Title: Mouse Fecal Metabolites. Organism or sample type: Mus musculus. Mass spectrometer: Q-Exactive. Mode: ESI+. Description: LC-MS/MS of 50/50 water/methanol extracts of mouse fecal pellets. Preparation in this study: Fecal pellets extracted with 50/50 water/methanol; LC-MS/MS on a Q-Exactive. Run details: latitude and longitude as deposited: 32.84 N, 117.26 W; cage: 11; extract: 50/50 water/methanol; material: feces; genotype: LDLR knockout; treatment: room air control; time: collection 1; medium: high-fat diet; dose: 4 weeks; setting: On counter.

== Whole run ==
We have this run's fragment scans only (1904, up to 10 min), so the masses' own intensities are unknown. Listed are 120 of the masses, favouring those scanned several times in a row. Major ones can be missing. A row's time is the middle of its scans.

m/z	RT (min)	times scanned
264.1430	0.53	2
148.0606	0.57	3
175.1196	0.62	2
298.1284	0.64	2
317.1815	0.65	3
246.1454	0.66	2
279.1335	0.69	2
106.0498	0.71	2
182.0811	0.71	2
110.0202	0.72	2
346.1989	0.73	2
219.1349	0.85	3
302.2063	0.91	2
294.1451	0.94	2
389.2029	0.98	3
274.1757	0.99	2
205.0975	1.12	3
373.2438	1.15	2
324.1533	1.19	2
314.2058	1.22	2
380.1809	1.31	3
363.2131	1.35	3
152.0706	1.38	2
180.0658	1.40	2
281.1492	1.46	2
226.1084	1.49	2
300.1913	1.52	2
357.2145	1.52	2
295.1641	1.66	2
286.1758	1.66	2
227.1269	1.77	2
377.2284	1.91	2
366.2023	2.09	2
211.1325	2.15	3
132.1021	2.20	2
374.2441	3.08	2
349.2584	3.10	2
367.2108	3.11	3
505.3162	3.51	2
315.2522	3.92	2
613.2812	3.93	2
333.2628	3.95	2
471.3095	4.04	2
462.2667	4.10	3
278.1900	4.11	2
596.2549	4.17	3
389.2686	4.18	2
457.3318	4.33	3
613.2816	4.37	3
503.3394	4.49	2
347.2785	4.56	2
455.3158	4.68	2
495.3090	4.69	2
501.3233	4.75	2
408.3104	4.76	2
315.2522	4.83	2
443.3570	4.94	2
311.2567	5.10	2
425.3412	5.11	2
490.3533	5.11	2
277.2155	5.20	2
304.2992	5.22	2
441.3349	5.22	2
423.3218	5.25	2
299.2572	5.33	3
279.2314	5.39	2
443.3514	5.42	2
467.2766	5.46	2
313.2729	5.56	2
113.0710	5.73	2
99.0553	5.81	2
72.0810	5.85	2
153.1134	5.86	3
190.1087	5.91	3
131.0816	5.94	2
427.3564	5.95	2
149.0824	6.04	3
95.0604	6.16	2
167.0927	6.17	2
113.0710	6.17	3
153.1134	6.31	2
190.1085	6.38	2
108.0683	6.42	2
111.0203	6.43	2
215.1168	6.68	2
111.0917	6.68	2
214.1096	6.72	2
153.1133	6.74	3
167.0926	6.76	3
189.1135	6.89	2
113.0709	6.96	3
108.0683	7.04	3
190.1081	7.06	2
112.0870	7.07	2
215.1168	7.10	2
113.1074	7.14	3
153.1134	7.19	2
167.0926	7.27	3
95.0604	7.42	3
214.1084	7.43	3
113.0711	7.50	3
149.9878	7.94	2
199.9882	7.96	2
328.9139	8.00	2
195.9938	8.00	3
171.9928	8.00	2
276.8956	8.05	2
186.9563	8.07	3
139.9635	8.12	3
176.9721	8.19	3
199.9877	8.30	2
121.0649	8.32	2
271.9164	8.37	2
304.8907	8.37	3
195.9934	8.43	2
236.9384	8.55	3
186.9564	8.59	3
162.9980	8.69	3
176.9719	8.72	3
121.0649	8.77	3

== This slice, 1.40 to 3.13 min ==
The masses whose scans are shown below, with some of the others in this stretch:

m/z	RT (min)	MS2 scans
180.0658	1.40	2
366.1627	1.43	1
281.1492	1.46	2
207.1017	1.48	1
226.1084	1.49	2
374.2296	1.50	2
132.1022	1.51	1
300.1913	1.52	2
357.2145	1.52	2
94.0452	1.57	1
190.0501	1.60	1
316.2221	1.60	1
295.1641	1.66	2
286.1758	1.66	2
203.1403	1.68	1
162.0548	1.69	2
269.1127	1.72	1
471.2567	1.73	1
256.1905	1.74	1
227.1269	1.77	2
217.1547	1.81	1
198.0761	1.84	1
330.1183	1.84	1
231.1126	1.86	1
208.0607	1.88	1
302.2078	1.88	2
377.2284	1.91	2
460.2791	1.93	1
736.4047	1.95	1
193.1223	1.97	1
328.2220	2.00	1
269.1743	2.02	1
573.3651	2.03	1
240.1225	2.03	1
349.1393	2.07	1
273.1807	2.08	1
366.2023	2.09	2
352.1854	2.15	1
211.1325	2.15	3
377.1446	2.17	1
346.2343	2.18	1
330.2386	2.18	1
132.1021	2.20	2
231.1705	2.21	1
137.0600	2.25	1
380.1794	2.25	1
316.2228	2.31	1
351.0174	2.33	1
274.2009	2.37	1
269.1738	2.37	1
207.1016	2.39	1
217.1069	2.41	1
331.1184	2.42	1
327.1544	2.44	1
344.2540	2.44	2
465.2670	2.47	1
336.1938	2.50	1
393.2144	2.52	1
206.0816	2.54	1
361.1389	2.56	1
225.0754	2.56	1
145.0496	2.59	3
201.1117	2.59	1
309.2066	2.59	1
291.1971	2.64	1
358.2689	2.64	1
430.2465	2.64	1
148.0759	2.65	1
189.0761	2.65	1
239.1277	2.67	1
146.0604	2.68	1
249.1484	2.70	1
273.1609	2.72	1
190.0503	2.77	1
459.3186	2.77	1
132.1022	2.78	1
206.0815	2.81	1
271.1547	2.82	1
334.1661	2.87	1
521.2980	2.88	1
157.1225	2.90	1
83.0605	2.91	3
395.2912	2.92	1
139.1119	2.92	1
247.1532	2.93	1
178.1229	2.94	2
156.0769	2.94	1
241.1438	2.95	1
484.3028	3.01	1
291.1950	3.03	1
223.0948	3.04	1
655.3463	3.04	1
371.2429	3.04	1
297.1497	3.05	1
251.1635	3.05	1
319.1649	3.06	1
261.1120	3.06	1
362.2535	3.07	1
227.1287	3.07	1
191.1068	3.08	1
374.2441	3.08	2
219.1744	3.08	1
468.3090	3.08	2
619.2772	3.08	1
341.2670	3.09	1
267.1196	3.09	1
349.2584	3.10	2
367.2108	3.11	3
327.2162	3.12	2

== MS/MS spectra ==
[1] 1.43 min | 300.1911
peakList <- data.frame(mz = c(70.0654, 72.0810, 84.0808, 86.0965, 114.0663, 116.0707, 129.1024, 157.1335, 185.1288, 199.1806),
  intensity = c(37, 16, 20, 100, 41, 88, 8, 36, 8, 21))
Likely formula C14H25N3O4 ([M+H]+, ion C14H26N3O4+). Estimated probability 0.98. Class: Carboxylic acids and derivatives.
Assigned peaks:
70.0654 C4H8N+
72.0810 C4H10N+
84.0808 C5H10N+
86.0965 C5H12N+
114.0663 C4H8N3O+ (C10H18O3 lost)
116.0707 C5H10NO2+ (C9H16N2O2 lost)
129.1024 C6H13N2O+ (C8H13NO3 lost)
157.1335 C8H17N2O+ (C6H9NO3 lost)
185.1288 C9H17N2O2+ (C5H9NO2 lost)
199.1806 C11H23N2O+ (C3H3NO3 lost)
Chance of each structure for C14H25N3O4 [M+H]+:
Ala-Ile-Pro, CCC(C)C(NC(=O)C(C)N)C(=O)N1CCCC1C(=O)O, p=34%
Ala-Leu-Pro, CC(C)CC(NC(=O)C(C)N)C(=O)N1CCCC1C(=O)O, p=9%
Leu-Ala-Pro, CC(C)CC(N)C(=O)NC(C)C(=O)N1CCCC1C(=O)O, p=4%
none of these, p=53%

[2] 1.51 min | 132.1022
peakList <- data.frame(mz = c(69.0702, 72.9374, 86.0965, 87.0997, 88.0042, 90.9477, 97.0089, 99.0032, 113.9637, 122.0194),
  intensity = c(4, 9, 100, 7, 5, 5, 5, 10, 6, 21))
Likely formula C6H13NO2 ([M+H]+, ion C6H14NO2+). Estimated probability 0.97. Class: Carboxylic acids and derivatives.
Assigned peaks:
69.0702 C5H9+ (CH5NO2 lost)
86.0965 C5H12N+ (CH2O2 lost)
Chance of each structure for C6H13NO2 [M+H]+:
Leucine, CC(C)CC(N)C(=O)O, p=28%
Isoleucine, CCC(C)C(N)C(=O)O, p=12%
Norleucine, CCCCC(N)C(=O)O, p=5%
none of these, p=55%

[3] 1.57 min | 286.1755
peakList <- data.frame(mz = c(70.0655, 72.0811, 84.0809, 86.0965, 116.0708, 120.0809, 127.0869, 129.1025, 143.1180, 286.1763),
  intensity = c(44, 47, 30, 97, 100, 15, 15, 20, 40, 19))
Likely formula C13H23N3O4 ([M+H]+, ion C13H24N3O4+). Estimated probability 0.99. Class: Carboxylic acids and derivatives.
Assigned peaks:
70.0655 C4H8N+
72.0811 C4H10N+
84.0809 C5H10N+
86.0965 C5H12N+
116.0708 C5H10NO2+ (C8H14N2O2 lost)
120.0809 C8H10N+ (C5H14N2O4 lost)
127.0869 C6H11N2O+ (C7H13NO3 lost)
129.1025 C6H13N2O+ (C7H11NO3 lost)
143.1180 C7H15N2O+ (C6H9NO3 lost)
286.1763 C13H24N3O4+ (precursor)

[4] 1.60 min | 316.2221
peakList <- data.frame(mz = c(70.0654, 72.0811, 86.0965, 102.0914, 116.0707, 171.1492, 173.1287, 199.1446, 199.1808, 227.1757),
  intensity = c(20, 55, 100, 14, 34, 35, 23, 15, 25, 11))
Likely formula C15H29N3O4 ([M+H]+, ion C15H30N3O4+). Estimated probability 0.95.
Assigned peaks:
70.0654 C4H8N+
72.0811 C4H10N+
86.0965 C5H12N+
102.0914 C5H12NO+
116.0707 C5H10NO2+
171.1492 C9H19N2O+ (C6H11NO3 lost)
173.1287 C8H17N2O2+ (C7H13NO2 lost)
199.1446 C10H19N2O2+ (C5H11NO2 lost)
199.1808 C11H23N2O+ (C4H7NO3 lost)
227.1757 C12H23N2O2+ (C3H7NO2 lost)

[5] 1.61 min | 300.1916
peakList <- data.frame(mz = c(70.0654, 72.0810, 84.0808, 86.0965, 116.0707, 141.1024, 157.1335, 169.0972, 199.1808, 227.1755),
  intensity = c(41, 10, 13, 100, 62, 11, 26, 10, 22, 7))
Likely formula C14H25N3O4 ([M+H]+, ion C14H26N3O4+). Estimated probability 0.97. Class: Carboxylic acids and derivatives.
Assigned peaks:
70.0654 C4H8N+
72.0810 C4H10N+
84.0808 C5H10N+
86.0965 C5H12N+
116.0707 C5H10NO2+ (C9H16N2O2 lost)
141.1024 C7H13N2O+ (C7H13NO3 lost)
157.1335 C8H17N2O+ (C6H9NO3 lost)
169.0972 C8H13N2O2+ (C6H13NO2 lost)
199.1808 C11H23N2O+ (C3H3NO3 lost)
227.1755 C12H23N2O2+ (C2H3NO2 lost)
Chance of each structure for C14H25N3O4 [M+H]+:
Ala-Ile-Pro, CCC(C)C(NC(=O)C(C)N)C(=O)N1CCCC1C(=O)O, p=50%
Ala-Leu-Pro, CC(C)CC(NC(=O)C(C)N)C(=O)N1CCCC1C(=O)O, p=4%
Leu-Ala-Pro, CC(C)CC(N)C(=O)NC(C)C(=O)N1CCCC1C(=O)O, p=3%
none of these, p=43%

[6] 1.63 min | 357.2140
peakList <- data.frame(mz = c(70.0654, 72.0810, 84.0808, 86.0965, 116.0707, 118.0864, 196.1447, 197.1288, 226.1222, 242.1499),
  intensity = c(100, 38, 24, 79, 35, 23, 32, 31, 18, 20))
Likely formula C16H28N4O5 ([M+H]+, ion C16H29N4O5+). Estimated probability 0.98. Class: Carboxylic acids and derivatives.
Assigned peaks:
70.0654 C4H8N+
72.0810 C4H10N+
84.0808 C5H10N+
86.0965 C5H12N+
116.0707 C5H10NO2+
118.0864 C5H12NO2+
196.1447 C10H18N3O+ (C6H11NO4 lost)
197.1288 C10H17N2O2+ (C6H12N2O3 lost)
226.1222 C15H16NO+
242.1499 C11H20N3O3+ (C5H9NO2 lost)
Chance of each structure for C16H28N4O5 [M+H]+:
Gln-Leu-Pro, CC(C)CC(NC(=O)C(N)CCC(N)=O)C(=O)N1CCCC1C(=O)O, p=12%
Gln-Ile-Pro, CCC(C)C(NC(=O)C(N)CCC(N)=O)C(=O)N1CCCC1C(=O)O, p=8%
none of these, p=80%

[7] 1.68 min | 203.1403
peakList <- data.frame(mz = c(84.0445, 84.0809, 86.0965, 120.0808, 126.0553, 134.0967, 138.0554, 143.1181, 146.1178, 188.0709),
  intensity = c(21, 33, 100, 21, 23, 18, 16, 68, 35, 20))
Likely formula C9H18N2O3 ([M+H]+, ion C9H19N2O3+). Estimated probability 0.96. Class: Carboxylic acids and derivatives.
Assigned peaks:
84.0445 C4H6NO+ (C5H13NO2 lost)
84.0809 C5H10N+ (C4H9NO3 lost)
86.0965 C5H12N+ (C4H7NO3 lost)
120.0808 C8H10N+
126.0553 C6H8NO2+
143.1181 C7H15N2O+ (C2H4O2 lost)
146.1178 C7H16NO2+ (C2H3NO lost)
Chance of each structure for C9H18N2O3 [M+H]+:
methyl (2S,3S)-2-[(2-aminoacetyl)amino]-3-methylpentanoate, CCC(C)C(NC(=O)CN)C(=O)OC, p=11%
methyl (2S)-2-[(2-aminoacetyl)amino]-4-methylpentanoate, COC(=O)C(CC(C)C)NC(=O)CN, p=4%
none of these, p=85%

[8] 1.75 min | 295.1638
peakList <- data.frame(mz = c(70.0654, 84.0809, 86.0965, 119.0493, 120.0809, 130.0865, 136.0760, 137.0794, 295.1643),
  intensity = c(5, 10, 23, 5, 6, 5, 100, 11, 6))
H-Tyr-Ile-OH, CCC(C)C(NC(=O)C(N)Cc1ccc(O)cc1)C(=O)O or a close isomer (C15H22N2O4, [M+H]+). Estimated probability 0.93. Class: Carboxylic acids and derivatives.
Assigned peaks:
70.0654 C4H8N+
84.0809 C5H10N+
86.0965 C5H12N+
119.0493 C8H7O+ (C7H16N2O3 lost)
120.0809 C8H10N+ (C7H13NO4 lost)
130.0865 C6H12NO2+ (C9H11NO2 lost)
136.0760 C8H10NO+ (C7H13NO3 lost)
295.1643 C15H23N2O4+ (precursor)
Chance of each structure for C15H22N2O4 [M+H]+:
H-Tyr-Ile-OH, CCC(C)C(NC(=O)C(N)Cc1ccc(O)cc1)C(=O)O, p=16%
H-Tyr-Leu-OH, CC(C)CC(NC(=O)C(N)Cc1ccc(O)cc1)C(=O)O, p=9%
none of these, p=75%

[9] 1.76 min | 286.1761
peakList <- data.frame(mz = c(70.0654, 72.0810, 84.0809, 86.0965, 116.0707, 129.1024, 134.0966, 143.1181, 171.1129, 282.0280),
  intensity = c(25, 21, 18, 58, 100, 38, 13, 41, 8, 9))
Likely formula C13H23N3O4 ([M+H]+, ion C13H24N3O4+). Estimated probability 0.97. Class: Carboxylic acids and derivatives.
Assigned peaks:
70.0654 C4H8N+
72.0810 C4H10N+
84.0809 C5H10N+
86.0965 C5H12N+
116.0707 C5H10NO2+ (C8H14N2O2 lost)
129.1024 C6H13N2O+ (C7H11NO3 lost)
134.0966 C9H12N+ (C4H12N2O4 lost)
143.1181 C7H15N2O+ (C6H9NO3 lost)
171.1129 C8H15N2O2+ (C5H9NO2 lost)
Chance of each structure for C13H23N3O4 [M+H]+:
Gly-Ile-Pro, CCC(C)C(NC(=O)CN)C(=O)N1CCCC1C(=O)O, p=50%
Gly-Leu-Pro, CC(C)CC(NC(=O)CN)C(=O)N1CCCC1C(=O)O, p=7%
none of these, p=43%

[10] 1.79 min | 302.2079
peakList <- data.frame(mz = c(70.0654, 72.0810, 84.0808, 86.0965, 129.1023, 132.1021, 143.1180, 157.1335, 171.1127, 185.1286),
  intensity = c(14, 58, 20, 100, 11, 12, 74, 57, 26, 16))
Likely formula C14H27N3O4 ([M+H]+, ion C14H28N3O4+). Estimated probability 0.96.
Assigned peaks:
70.0654 C4H8N+
72.0810 C4H10N+
84.0808 C5H10N+
86.0965 C5H12N+
129.1023 C6H13N2O+ (C8H15NO3 lost)
132.1021 C6H14NO2+ (C8H14N2O2 lost)
143.1180 C7H15N2O+ (C7H13NO3 lost)
157.1335 C8H17N2O+ (C6H11NO3 lost)
171.1127 C8H15N2O2+ (C6H13NO2 lost)
185.1286 C9H17N2O2+ (C5H11NO2 lost)
Chance of each structure for C14H27N3O4 [M+H]+:
Ala-Val-Ile, CCC(C)C(NC(=O)C(NC(=O)C(C)N)C(C)C)C(=O)O, p=17%
Ala-Val-Leu, CC(C)CC(NC(=O)C(NC(=O)C(C)N)C(C)C)C(=O)O, p=12%
none of these, p=71%

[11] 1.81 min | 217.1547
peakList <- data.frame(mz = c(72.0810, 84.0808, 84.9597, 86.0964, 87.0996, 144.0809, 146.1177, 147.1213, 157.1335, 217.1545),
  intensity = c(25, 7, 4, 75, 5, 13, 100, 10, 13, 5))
Likely formula C10H20N2O3 ([M+H]+, ion C10H21N2O3+). Estimated probability 0.98. Class: Carboxylic acids and derivatives.
Assigned peaks:
72.0810 C4H10N+ (C6H11NO3 lost)
84.0808 C5H10N+ (C5H11NO3 lost)
86.0964 C5H12N+ (C5H9NO3 lost)
146.1177 C7H16NO2+ (C3H5NO lost)
157.1335 C8H17N2O+ (C2H4O2 lost)
217.1545 C10H21N2O3+ (precursor)

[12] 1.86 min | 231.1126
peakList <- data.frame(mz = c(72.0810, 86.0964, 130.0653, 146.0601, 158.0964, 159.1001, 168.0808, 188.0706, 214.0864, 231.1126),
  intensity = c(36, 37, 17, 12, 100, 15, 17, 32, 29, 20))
Level 3: C13H14N2O2 | [M+H]+ | Tetrahydroharman-3-carboxylic acid or isomer | CC1NC(C(=O)O)Cc2c1[nH]c1ccccc21. Class: Alkaloids and derivatives / Harmala alkaloids.
Assigned peaks:
130.0653 C9H8N+ (C4H7NO2 lost)
146.0601 C9H8NO+ (C4H7NO lost)
158.0964 C11H12N+ (C2H3NO2 lost)
168.0808 C12H10N+ (CH5NO2 lost)
188.0706 C11H10NO2+ (C2H5N lost)
214.0864 C13H12NO2+ (NH3 lost)
231.1126 C13H15N2O2+ (precursor)

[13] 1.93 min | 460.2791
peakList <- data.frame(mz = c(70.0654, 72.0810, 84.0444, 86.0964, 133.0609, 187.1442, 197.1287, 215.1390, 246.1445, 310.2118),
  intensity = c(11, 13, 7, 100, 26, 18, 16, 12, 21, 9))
Likely formula C20H37N5O7 ([M+H]+, ion C20H38N5O7+). Estimated probability 0.99.
Assigned peaks:
70.0654 C4H8N+
72.0810 C4H10N+
84.0444 C4H6NO+
86.0964 C5H12N+
133.0609 C4H9N2O3+
187.1442 C9H19N2O2+
197.1287 C10H17N2O2+
215.1390 C10H19N2O3+
246.1445 C10H20N3O4+

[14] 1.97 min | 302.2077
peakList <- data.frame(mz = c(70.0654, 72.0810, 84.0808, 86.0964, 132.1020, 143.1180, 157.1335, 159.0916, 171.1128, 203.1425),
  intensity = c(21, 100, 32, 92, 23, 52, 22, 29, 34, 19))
Likely formula C14H27N3O4 ([M+H]+, ion C14H28N3O4+). Estimated probability 0.95.
Assigned peaks:
70.0654 C4H8N+
72.0810 C4H10N+
84.0808 C5H10N+
86.0964 C5H12N+
132.1020 C6H14NO2+ (C8H14N2O2 lost)
143.1180 C7H15N2O+ (C7H13NO3 lost)
157.1335 C8H17N2O+ (C6H11NO3 lost)
159.0916 C10H11N2+
171.1128 C8H15N2O2+ (C6H13NO2 lost)
Chance of each structure for C14H27N3O4 [M+H]+:
Ala-Ile-Val, CCC(C)C(NC(=O)C(C)N)C(=O)NC(C(=O)O)C(C)C, p=8%
Ala-Val-Ile, CCC(C)C(NC(=O)C(NC(=O)C(C)N)C(C)C)C(=O)O, p=7%
none of these, p=85%

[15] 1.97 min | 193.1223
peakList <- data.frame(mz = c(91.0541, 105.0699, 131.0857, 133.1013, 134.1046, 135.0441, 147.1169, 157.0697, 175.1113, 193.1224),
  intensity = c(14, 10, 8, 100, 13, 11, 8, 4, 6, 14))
Composition C12H17O2+; not identified further. Estimated probability 1.00.
Assigned peaks:
91.0541 C7H7+ (C5H10O2 lost)
105.0699 C8H9+ (C4H8O2 lost)
131.0857 C10H11+ (C2H6O2 lost)
133.1013 C10H13+ (C2H4O2 lost)
135.0441 C8H7O2+ (C4H10 lost)
147.1169 C11H15+ (CH2O2 lost)
175.1113 C12H15O+ (H2O lost)
193.1224 C12H17O2+ (precursor)

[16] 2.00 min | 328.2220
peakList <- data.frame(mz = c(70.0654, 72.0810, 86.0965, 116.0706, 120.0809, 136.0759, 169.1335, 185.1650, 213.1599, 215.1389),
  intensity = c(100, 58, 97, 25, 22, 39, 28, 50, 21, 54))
Likely formula C16H29N3O4 ([M+H]+, ion C16H30N3O4+). Estimated probability 0.97. Class: Carboxylic acids and derivatives.
Assigned peaks:
70.0654 C4H8N+
72.0810 C4H10N+
86.0965 C5H12N+
116.0706 C5H10NO2+
120.0809 C8H10N+
136.0759 C8H10NO+ (C8H20N2O3 lost)
169.1335 C9H17N2O+ (C7H13NO3 lost)
185.1650 C10H21N2O+ (C6H9NO3 lost)
213.1599 C11H21N2O2+ (C5H9NO2 lost)
215.1389 C10H19N2O3+ (C6H11NO lost)
Chance of each structure for C16H29N3O4 [M+H]+:
Ile-Val-Pro, CCC(C)C(N)C(=O)NC(C(=O)N1CCCC1C(=O)O)C(C)C, p=8%
Leu-Val-Pro, CC(C)CC(N)C(=O)NC(C(=O)N1CCCC1C(=O)O)C(C)C, p=5%
none of these, p=87%

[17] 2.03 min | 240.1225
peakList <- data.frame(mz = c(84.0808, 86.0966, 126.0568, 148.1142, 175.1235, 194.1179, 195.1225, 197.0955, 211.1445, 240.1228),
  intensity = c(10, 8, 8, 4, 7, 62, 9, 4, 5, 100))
Likely formula C12H17NO4 ([M+H]+, ion C12H18NO4+). Estimated probability 0.97. Class: Carboxylic acids and derivatives.
Assigned peaks:
84.0808 C5H10N+ (C7H8O4 lost)
86.0966 C5H12N+ (C7H6O4 lost)
194.1179 C11H16NO2+ (CH2O2 lost)
240.1228 C12H18NO4+ (precursor)

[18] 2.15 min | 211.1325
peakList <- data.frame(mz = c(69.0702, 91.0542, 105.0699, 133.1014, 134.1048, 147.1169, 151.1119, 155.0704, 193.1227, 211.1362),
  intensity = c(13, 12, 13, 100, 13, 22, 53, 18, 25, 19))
C12H18O3, seen as [M+H]+. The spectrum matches Jasmonic acid, C(C)C=CCC1C(=O)CCC1CC(=O)O (MSI level 2). Regioisomers cannot be ruled out by MS2. Belongs to Lipids and lipid-like molecules / Fatty Acyls.
Assigned peaks:
69.0702 C5H9+ (piece *CC=CCC)
91.0542 C7H7+ (C5H12O3 lost)
105.0699 C8H9+ (C4H10O3 lost)
133.1014 C10H13+ (C2H6O3 lost)
147.1169 C11H15+ (CH2O2 + H2O lost)
151.1119 C10H15O+ (piece *C1CCC(=O)C1CC=CCC)
155.0704 C8H11O3+ (piece *CC1C(=O)CCC1CC(=O)O)
193.1227 C12H17O2+ (H2O lost)

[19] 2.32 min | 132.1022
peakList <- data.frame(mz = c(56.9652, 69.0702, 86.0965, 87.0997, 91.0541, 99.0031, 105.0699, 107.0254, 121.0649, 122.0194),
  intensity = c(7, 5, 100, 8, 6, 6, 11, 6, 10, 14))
Likely formula C6H13NO2 ([M+H]+, ion C6H14NO2+). Estimated probability 0.94. Class: Carboxylic acids and derivatives.
Assigned peaks:
69.0702 C5H9+ (CH5NO2 lost)
86.0965 C5H12N+ (CH2O2 lost)
Chance of each structure for C6H13NO2 [M+H]+:
Leucine, CC(C)CC(N)C(=O)O, p=48%
Isoleucine, CCC(C)C(N)C(=O)O, p=8%
Norleucine, CCCCC(N)C(=O)O, p=3%
none of these, p=41%

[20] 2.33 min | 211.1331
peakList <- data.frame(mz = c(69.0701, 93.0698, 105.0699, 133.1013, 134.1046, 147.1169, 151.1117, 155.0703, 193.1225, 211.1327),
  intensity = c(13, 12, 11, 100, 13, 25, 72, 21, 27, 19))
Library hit: Jasmonic acid; C12H18O3; [M+H]+; CCC=CCC1C(=O)CCC1CC(=O)O. (Lipids and lipid-like molecules > Fatty Acyls).
Assigned peaks:
69.0701 C5H9+ (piece *CC=CCC)
93.0698 C7H9+ (C5H10O3 lost)
105.0699 C8H9+ (C4H10O3 lost)
133.1013 C10H13+ (C2H6O3 lost)
147.1169 C11H15+ (CH2O2 + H2O lost)
151.1117 C10H15O+ (piece *C1CCC(=O)C1CC=CCC)
155.0703 C8H11O3+ (piece *CC1C(=O)CCC1CC(=O)O)
193.1225 C12H17O2+ (H2O lost)
211.1327 C12H19O3+ (precursor)

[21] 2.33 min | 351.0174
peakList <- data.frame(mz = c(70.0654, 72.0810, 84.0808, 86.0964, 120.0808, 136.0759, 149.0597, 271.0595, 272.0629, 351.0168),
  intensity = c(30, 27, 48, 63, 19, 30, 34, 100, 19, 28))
Neutral losses: SO3 to 271.0595. By mass alone: 86.0964 C5H12N+, 84.0808 C5H10N+, 72.0810 C4H10N+, 70.0654 C4H8N+. Often a marker: 86.0964 (leucine or isoleucine immonium), 84.0808 (lysine or pipecolate immonium), 70.0654 (proline immonium); isomers are possible.

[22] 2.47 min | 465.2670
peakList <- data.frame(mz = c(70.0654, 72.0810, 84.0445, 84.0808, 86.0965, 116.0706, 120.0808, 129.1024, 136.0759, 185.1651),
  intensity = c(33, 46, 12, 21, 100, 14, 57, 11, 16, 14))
Best ion formula, uncertain: C23H37N4O6+. Estimated probability 0.71.
Assigned peaks:
70.0654 C4H8N+
72.0810 C4H10N+
84.0445 C4H6NO+
84.0808 C5H10N+
86.0965 C5H12N+
116.0706 C5H10NO2+
120.0808 C8H10N+
129.1024 C6H13N2O+
136.0759 C8H10NO+
185.1651 C10H21N2O+

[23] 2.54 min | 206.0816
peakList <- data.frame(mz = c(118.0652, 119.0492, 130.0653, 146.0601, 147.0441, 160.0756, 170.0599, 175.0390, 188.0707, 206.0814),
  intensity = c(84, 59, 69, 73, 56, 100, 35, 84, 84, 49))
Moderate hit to Indolelactic acid, O=C(O)C(O)Cc1c[nH]c2ccccc12; C11H11NO3 as [M+H]+. The formula is firmer than the structure. Class: Organoheterocyclic compounds / Indoles and derivatives.
Assigned peaks:
118.0652 C8H8N+ (C3H4O3 lost)
130.0653 C9H8N+ (C2H4O3 lost)
146.0601 C9H8NO+ (C2H4O2 lost)
160.0756 C10H10NO+ (CH2O2 lost)
170.0599 C11H8NO+ (2 H2O lost)
188.0707 C11H10NO2+ (H2O lost)
206.0814 C11H12NO3+ (precursor)

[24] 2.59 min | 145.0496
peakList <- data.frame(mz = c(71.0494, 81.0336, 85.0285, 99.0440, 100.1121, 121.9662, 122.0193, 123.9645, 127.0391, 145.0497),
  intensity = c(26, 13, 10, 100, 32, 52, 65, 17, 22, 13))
Composition C6H9O4+; not identified further. Estimated probability 0.98.
Assigned peaks:
71.0494 C4H7O+ (C2H2O3 lost)
81.0336 C5H5O+ (CH2O2 + H2O lost)
85.0285 C4H5O2+ (C2H4O2 lost)
99.0440 C5H7O2+ (CH2O2 lost)
127.0391 C6H7O3+ (H2O lost)
145.0497 C6H9O4+ (precursor)

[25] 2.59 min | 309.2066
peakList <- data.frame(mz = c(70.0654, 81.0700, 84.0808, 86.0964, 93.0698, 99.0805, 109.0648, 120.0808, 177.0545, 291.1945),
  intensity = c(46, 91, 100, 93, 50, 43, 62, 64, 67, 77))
Neutral losses: H2O to 291.1945. By mass alone: 86.0964 C5H12N+, 84.0808 C5H10N+, 70.0654 C4H8N+. Often a marker: 86.0964 (leucine or isoleucine immonium), 84.0808 (lysine or pipecolate immonium), 70.0654 (proline immonium); isomers are possible. Candidate ion formulas, none certain: C19H25N4+, score 0.23.

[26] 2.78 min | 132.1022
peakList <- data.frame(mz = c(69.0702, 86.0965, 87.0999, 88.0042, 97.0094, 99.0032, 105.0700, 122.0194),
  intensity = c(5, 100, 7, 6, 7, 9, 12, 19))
Likely formula C6H13NO2 ([M+H]+, ion C6H14NO2+). Estimated probability 0.95. Class: Carboxylic acids and derivatives.
Assigned peaks:
69.0702 C5H9+ (CH5NO2 lost)
86.0965 C5H12N+ (CH2O2 lost)
Chance of each structure for C6H13NO2 [M+H]+:
Leucine, CC(C)CC(N)C(=O)O, p=48%
Isoleucine, CCC(C)C(N)C(=O)O, p=8%
Norleucine, CCCCC(N)C(=O)O, p=3%
none of these, p=41%

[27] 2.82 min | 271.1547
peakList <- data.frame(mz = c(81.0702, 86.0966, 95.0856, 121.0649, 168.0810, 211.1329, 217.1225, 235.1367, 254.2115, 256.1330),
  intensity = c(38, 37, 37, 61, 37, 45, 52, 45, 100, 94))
Neutral losses: 3 H2O to 217.1225, C2H4O2 to 211.1329. By mass alone: 86.0966 C5H12N+, 81.0702 C6H9+. Often a marker: 86.0966 (leucine or isoleucine immonium); isomers are possible.

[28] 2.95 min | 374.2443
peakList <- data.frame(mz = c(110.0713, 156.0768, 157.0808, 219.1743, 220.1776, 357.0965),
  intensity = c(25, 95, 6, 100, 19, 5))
Likely formula C21H31N3O3 ([M+H]+, ion C21H32N3O3+). Estimated probability 0.98. Class: Carboxylic acids and derivatives.
Assigned peaks:
110.0713 C5H8N3+
156.0768 C6H10N3O2+
219.1743 C15H23O+ (C6H9N3O2 lost)
Chance of each structure for C21H31N3O3 [M+H]+:
CC(C)(C)c1cc(CNC(Cc2cnc[nH]2)C(=O)O)cc(C(C)(C)C)c1O (in silico), p=20%
none of these, p=80%

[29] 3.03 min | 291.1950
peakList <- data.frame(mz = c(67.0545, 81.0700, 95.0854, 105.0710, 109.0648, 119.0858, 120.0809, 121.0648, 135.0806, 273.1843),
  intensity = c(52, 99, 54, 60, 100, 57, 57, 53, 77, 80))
Neutral losses: H2O to 273.1843. By mass alone: 119.0858 C9H11+, 67.0545 C5H7+.

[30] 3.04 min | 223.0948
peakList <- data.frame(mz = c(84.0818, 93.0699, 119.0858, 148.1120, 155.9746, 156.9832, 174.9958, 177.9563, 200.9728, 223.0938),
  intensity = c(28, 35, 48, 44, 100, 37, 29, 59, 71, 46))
By mass alone: 119.0858 C9H11+, 84.0818 C5H10N+. Often a marker: 84.0818 (lysine or pipecolate immonium); isomers are possible.

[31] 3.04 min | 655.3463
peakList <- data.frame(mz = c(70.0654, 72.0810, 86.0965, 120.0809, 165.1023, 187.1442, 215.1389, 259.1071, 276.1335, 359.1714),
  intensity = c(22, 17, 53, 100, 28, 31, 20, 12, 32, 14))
Likely formula C33H46N6O8 ([M+H]+, ion C33H47N6O8+). Estimated probability 0.87. Class: Carboxylic acids and derivatives. This scan alone may not settle the call.
Assigned peaks:
70.0654 C4H8N+
72.0810 C4H10N+
86.0965 C5H12N+
120.0809 C8H10N+
165.1023 C9H13N2O+
187.1442 C9H19N2O2+
215.1389 C10H19N2O3+
259.1071 C14H15N2O3+
276.1335 C14H18N3O3+

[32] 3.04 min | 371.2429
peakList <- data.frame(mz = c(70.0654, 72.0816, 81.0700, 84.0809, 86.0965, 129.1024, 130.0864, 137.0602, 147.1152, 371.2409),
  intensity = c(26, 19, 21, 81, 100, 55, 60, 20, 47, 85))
By mass alone: 86.0965 C5H12N+, 84.0809 C5H10N+, 72.0816 C4H10N+, 70.0654 C4H8N+. Often a marker: 86.0965 (leucine or isoleucine immonium), 84.0809 (lysine or pipecolate immonium), 70.0654 (proline immonium); isomers are possible.

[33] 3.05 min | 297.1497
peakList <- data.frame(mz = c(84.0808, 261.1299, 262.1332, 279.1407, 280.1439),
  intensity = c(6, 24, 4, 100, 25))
Best ion formula, uncertain: C19H21O3+. This scan alone may not settle the call. Estimated probability 0.71.
Assigned peaks:
261.1299 C19H17O+ (2 H2O lost)
279.1407 C19H19O2+ (H2O lost)

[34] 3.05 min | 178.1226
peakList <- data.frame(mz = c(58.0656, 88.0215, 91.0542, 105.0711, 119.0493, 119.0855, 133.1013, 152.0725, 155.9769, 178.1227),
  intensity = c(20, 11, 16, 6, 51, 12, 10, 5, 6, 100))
Composition C11H16NO+; not identified further. Estimated probability 1.00.
Assigned peaks:
58.0656 C3H8N+ (C8H8O lost)
91.0542 C7H7+ (C4H9NO lost)
105.0711 C8H9+ (C3H7NO lost)
119.0493 C8H7O+ (C3H9N lost)
119.0855 C9H11+ (C2H5NO lost)
133.1013 C10H13+ (CH3NO lost)
178.1227 C11H16NO+ (precursor)
Chance of each structure for C11H16NO [M]+:
(3-formylphenyl)methyl-trimethylazanium, C[N+](C)(C)Cc1cccc(C=O)c1, p=8%
(2-formylphenyl)methyl-trimethylazanium, C[N+](C)(C)Cc1ccccc1C=O, p=5%
none of these, p=87%

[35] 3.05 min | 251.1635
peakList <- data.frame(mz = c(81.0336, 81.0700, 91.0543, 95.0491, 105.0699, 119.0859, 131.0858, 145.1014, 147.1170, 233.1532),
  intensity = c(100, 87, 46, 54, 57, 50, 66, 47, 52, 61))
Neutral losses: H2O to 233.1532. By mass alone: 145.1014 C11H13+, 131.0858 C10H11+, 119.0859 C9H11+.

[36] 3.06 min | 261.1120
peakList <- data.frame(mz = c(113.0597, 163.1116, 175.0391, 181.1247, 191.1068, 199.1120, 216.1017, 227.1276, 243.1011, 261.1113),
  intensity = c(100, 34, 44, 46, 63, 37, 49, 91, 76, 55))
Neutral losses: H2O to 243.1011.

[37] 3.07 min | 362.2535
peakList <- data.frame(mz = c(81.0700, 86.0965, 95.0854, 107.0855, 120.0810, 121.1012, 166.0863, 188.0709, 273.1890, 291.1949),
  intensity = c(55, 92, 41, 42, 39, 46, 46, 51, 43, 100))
Best ion formula, uncertain: C18H36NO6+. Estimated probability 0.90.
Assigned peaks:
81.0700 C6H9+
95.0854 C7H11+
107.0855 C8H11+
121.1012 C9H13+
166.0863 C9H12NO2+
291.1949 C18H27O3+

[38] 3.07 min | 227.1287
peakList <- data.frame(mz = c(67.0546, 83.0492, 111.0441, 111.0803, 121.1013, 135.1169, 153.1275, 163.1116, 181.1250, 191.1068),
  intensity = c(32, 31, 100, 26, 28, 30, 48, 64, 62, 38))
Neutral losses: 2 H2O to 191.1068, CH2O2 to 181.1250, CH2O2 + H2O to 163.1116, C2H2O3 to 153.1275. By mass alone: 67.0546 C5H7+.

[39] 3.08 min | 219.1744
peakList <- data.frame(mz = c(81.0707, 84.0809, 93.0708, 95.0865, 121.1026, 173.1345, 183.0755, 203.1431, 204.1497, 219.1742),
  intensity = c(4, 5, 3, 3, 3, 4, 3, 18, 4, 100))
By mass alone: 121.1026 C9H13+, 95.0865 C7H11+, 93.0708 C7H9+, 81.0707 C6H9+.

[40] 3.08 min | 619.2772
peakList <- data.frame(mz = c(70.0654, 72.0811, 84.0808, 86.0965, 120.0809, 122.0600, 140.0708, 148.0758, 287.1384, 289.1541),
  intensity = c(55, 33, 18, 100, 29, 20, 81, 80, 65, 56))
Likely formula C33H38N4O8 ([M+H]+, ion C33H39N4O8+). Estimated probability 0.88. Class: Tetrapyrroles and derivatives.
Assigned peaks:
70.0654 C4H8N+
72.0811 C4H10N+
84.0808 C5H10N+
86.0965 C5H12N+
120.0809 C8H10N+
122.0600 C7H8NO+
140.0708 C7H10NO2+
148.0758 C9H10NO+
287.1384 C16H19N2O3+
289.1541 C16H21N2O3+
Chance of each structure for C33H38N4O8 [M+H]+:
C=CC1=C(C)C(Cc2[nH]c(C3c4[nH]c(CC5NC(=O)C(C)=C5CCO)c(C)c4C(=O)C3C(=O)O)c(CCC(=O)O)c2C)NC1=O (in silico), p=19%
none of these, p=81%

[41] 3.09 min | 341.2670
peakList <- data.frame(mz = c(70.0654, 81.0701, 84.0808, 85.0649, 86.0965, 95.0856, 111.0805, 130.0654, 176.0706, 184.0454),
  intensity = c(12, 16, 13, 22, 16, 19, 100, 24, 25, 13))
By mass alone: 130.0654 C9H8N+, 86.0965 C5H12N+, 84.0808 C5H10N+, 81.0701 C6H9+, 70.0654 C4H8N+. Often a marker: 130.0654 (indole methylene), 86.0965 (leucine or isoleucine immonium); isomers are possible.

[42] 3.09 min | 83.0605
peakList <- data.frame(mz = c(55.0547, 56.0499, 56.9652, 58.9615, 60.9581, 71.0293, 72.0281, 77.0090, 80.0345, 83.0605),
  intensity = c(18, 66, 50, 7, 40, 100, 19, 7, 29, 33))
Composition C4H7N2+; not identified further. This scan alone may not settle the call. Much of the strong signal is not assigned to this ion.

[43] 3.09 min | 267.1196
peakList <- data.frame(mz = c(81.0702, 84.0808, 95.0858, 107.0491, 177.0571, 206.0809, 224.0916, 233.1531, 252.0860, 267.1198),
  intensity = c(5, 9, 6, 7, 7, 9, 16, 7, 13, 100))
By mass alone: 95.0858 C7H11+, 84.0808 C5H10N+, 81.0702 C6H9+. Often a marker: 84.0808 (lysine or pipecolate immonium); isomers are possible.

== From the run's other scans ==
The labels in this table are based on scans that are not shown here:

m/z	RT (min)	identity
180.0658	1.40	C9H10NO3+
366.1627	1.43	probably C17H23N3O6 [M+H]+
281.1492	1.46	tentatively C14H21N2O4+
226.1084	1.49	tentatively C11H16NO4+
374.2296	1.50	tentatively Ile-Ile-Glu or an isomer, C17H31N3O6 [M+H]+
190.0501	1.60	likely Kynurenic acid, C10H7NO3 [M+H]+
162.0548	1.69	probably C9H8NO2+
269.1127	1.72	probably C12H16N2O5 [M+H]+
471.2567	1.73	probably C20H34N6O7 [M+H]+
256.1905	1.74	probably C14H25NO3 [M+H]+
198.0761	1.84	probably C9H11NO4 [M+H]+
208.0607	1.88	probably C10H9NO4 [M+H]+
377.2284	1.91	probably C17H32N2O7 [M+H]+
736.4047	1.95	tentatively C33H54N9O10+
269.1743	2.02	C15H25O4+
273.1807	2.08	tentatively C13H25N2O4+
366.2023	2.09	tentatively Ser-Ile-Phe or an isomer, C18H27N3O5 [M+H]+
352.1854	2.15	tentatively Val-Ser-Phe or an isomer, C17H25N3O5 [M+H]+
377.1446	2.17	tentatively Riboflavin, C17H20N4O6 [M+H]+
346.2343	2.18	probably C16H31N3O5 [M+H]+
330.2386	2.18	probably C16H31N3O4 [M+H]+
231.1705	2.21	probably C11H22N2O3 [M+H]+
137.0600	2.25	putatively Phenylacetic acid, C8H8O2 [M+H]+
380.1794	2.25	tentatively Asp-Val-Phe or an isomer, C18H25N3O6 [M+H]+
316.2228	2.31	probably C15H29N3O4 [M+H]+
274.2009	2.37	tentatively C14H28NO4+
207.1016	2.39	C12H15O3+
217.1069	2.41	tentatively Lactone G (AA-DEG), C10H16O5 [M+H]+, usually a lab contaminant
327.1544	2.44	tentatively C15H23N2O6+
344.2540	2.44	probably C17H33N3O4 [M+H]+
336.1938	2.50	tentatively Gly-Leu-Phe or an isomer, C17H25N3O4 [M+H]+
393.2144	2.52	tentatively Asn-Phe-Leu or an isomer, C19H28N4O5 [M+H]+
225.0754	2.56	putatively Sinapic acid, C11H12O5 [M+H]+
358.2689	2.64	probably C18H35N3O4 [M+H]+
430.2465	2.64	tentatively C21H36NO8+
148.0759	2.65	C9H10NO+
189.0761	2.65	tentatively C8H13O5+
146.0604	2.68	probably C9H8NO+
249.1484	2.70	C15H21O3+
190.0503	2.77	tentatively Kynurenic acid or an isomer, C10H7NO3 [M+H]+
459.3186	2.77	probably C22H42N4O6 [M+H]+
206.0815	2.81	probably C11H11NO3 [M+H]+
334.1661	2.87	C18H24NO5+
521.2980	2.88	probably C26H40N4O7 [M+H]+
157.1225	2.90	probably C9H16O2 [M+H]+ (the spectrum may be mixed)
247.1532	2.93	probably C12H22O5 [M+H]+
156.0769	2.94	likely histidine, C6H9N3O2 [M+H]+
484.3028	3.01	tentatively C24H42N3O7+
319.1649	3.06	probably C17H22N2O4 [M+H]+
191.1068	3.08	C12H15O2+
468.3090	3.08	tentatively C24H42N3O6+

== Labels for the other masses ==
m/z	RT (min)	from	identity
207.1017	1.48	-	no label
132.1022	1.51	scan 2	probably C6H13NO2 [M+H]+
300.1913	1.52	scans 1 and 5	probably C14H25N3O4 [M+H]+
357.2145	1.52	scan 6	probably C16H28N4O5 [M+H]+
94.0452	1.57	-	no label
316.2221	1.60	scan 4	probably C15H29N3O4 [M+H]+
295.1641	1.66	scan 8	H-Tyr-Ile-OH or an isomer, C15H22N2O4 [M+H]+
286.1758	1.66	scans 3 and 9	probably C13H23N3O4 [M+H]+
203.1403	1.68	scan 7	probably C9H18N2O3 [M+H]+
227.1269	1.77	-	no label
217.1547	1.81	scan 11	probably C10H20N2O3 [M+H]+
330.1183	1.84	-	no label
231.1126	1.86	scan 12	tentatively Tetrahydroharman-3-carboxylic acid or an isomer, C13H14N2O2 [M+H]+
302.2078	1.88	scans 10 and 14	probably C14H27N3O4 [M+H]+
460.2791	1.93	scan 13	probably C20H37N5O7 [M+H]+
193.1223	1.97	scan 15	C12H17O2+
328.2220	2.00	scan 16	probably C16H29N3O4 [M+H]+
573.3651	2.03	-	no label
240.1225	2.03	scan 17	probably C12H17NO4 [M+H]+
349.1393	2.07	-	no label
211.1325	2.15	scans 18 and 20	putatively Jasmonic acid, C12H18O3 [M+H]+
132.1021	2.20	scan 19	probably C6H13NO2 [M+H]+
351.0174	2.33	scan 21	no label
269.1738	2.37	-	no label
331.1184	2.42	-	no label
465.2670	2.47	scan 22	tentatively C23H37N4O6+
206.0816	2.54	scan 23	tentatively Indolelactic acid or an isomer, C11H11NO3 [M+H]+
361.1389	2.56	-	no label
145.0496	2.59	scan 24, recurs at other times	C6H9O4+ (perhaps background, or a peak's tail)
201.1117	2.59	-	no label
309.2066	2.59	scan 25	no label
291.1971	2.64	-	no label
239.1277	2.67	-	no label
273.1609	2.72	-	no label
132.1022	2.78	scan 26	probably C6H13NO2 [M+H]+
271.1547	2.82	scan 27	no label
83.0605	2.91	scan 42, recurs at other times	probably C4H7N2+ (the spectrum may be mixed) (perhaps background, or a peak's tail)
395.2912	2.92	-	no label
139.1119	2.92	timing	probably [M+H-H2O]+ of the molecule that gives 157.1225 (C9H16O2)
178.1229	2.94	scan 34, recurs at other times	C11H16NO+ (perhaps background, or a peak's tail)
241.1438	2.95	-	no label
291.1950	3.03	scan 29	no label
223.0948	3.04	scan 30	no label
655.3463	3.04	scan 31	probably C33H46N6O8 [M+H]+
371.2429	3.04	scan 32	no label
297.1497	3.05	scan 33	tentatively C19H21O3+
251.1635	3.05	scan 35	no label
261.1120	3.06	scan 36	no label
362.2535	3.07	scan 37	tentatively C18H36NO6+
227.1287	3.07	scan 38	no label
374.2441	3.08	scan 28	probably C21H31N3O3 [M+H]+
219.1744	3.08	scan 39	no label
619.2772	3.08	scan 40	probably C33H38N4O8 [M+H]+
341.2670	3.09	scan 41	no label
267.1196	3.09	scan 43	no label
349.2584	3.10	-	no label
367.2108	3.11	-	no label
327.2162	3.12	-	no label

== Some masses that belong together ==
- At 2.90 min, 2 masses probably come from one molecule, C9H16O2: 157.1225 [M+H]+ and 139.1119 [M+H-H2O]+.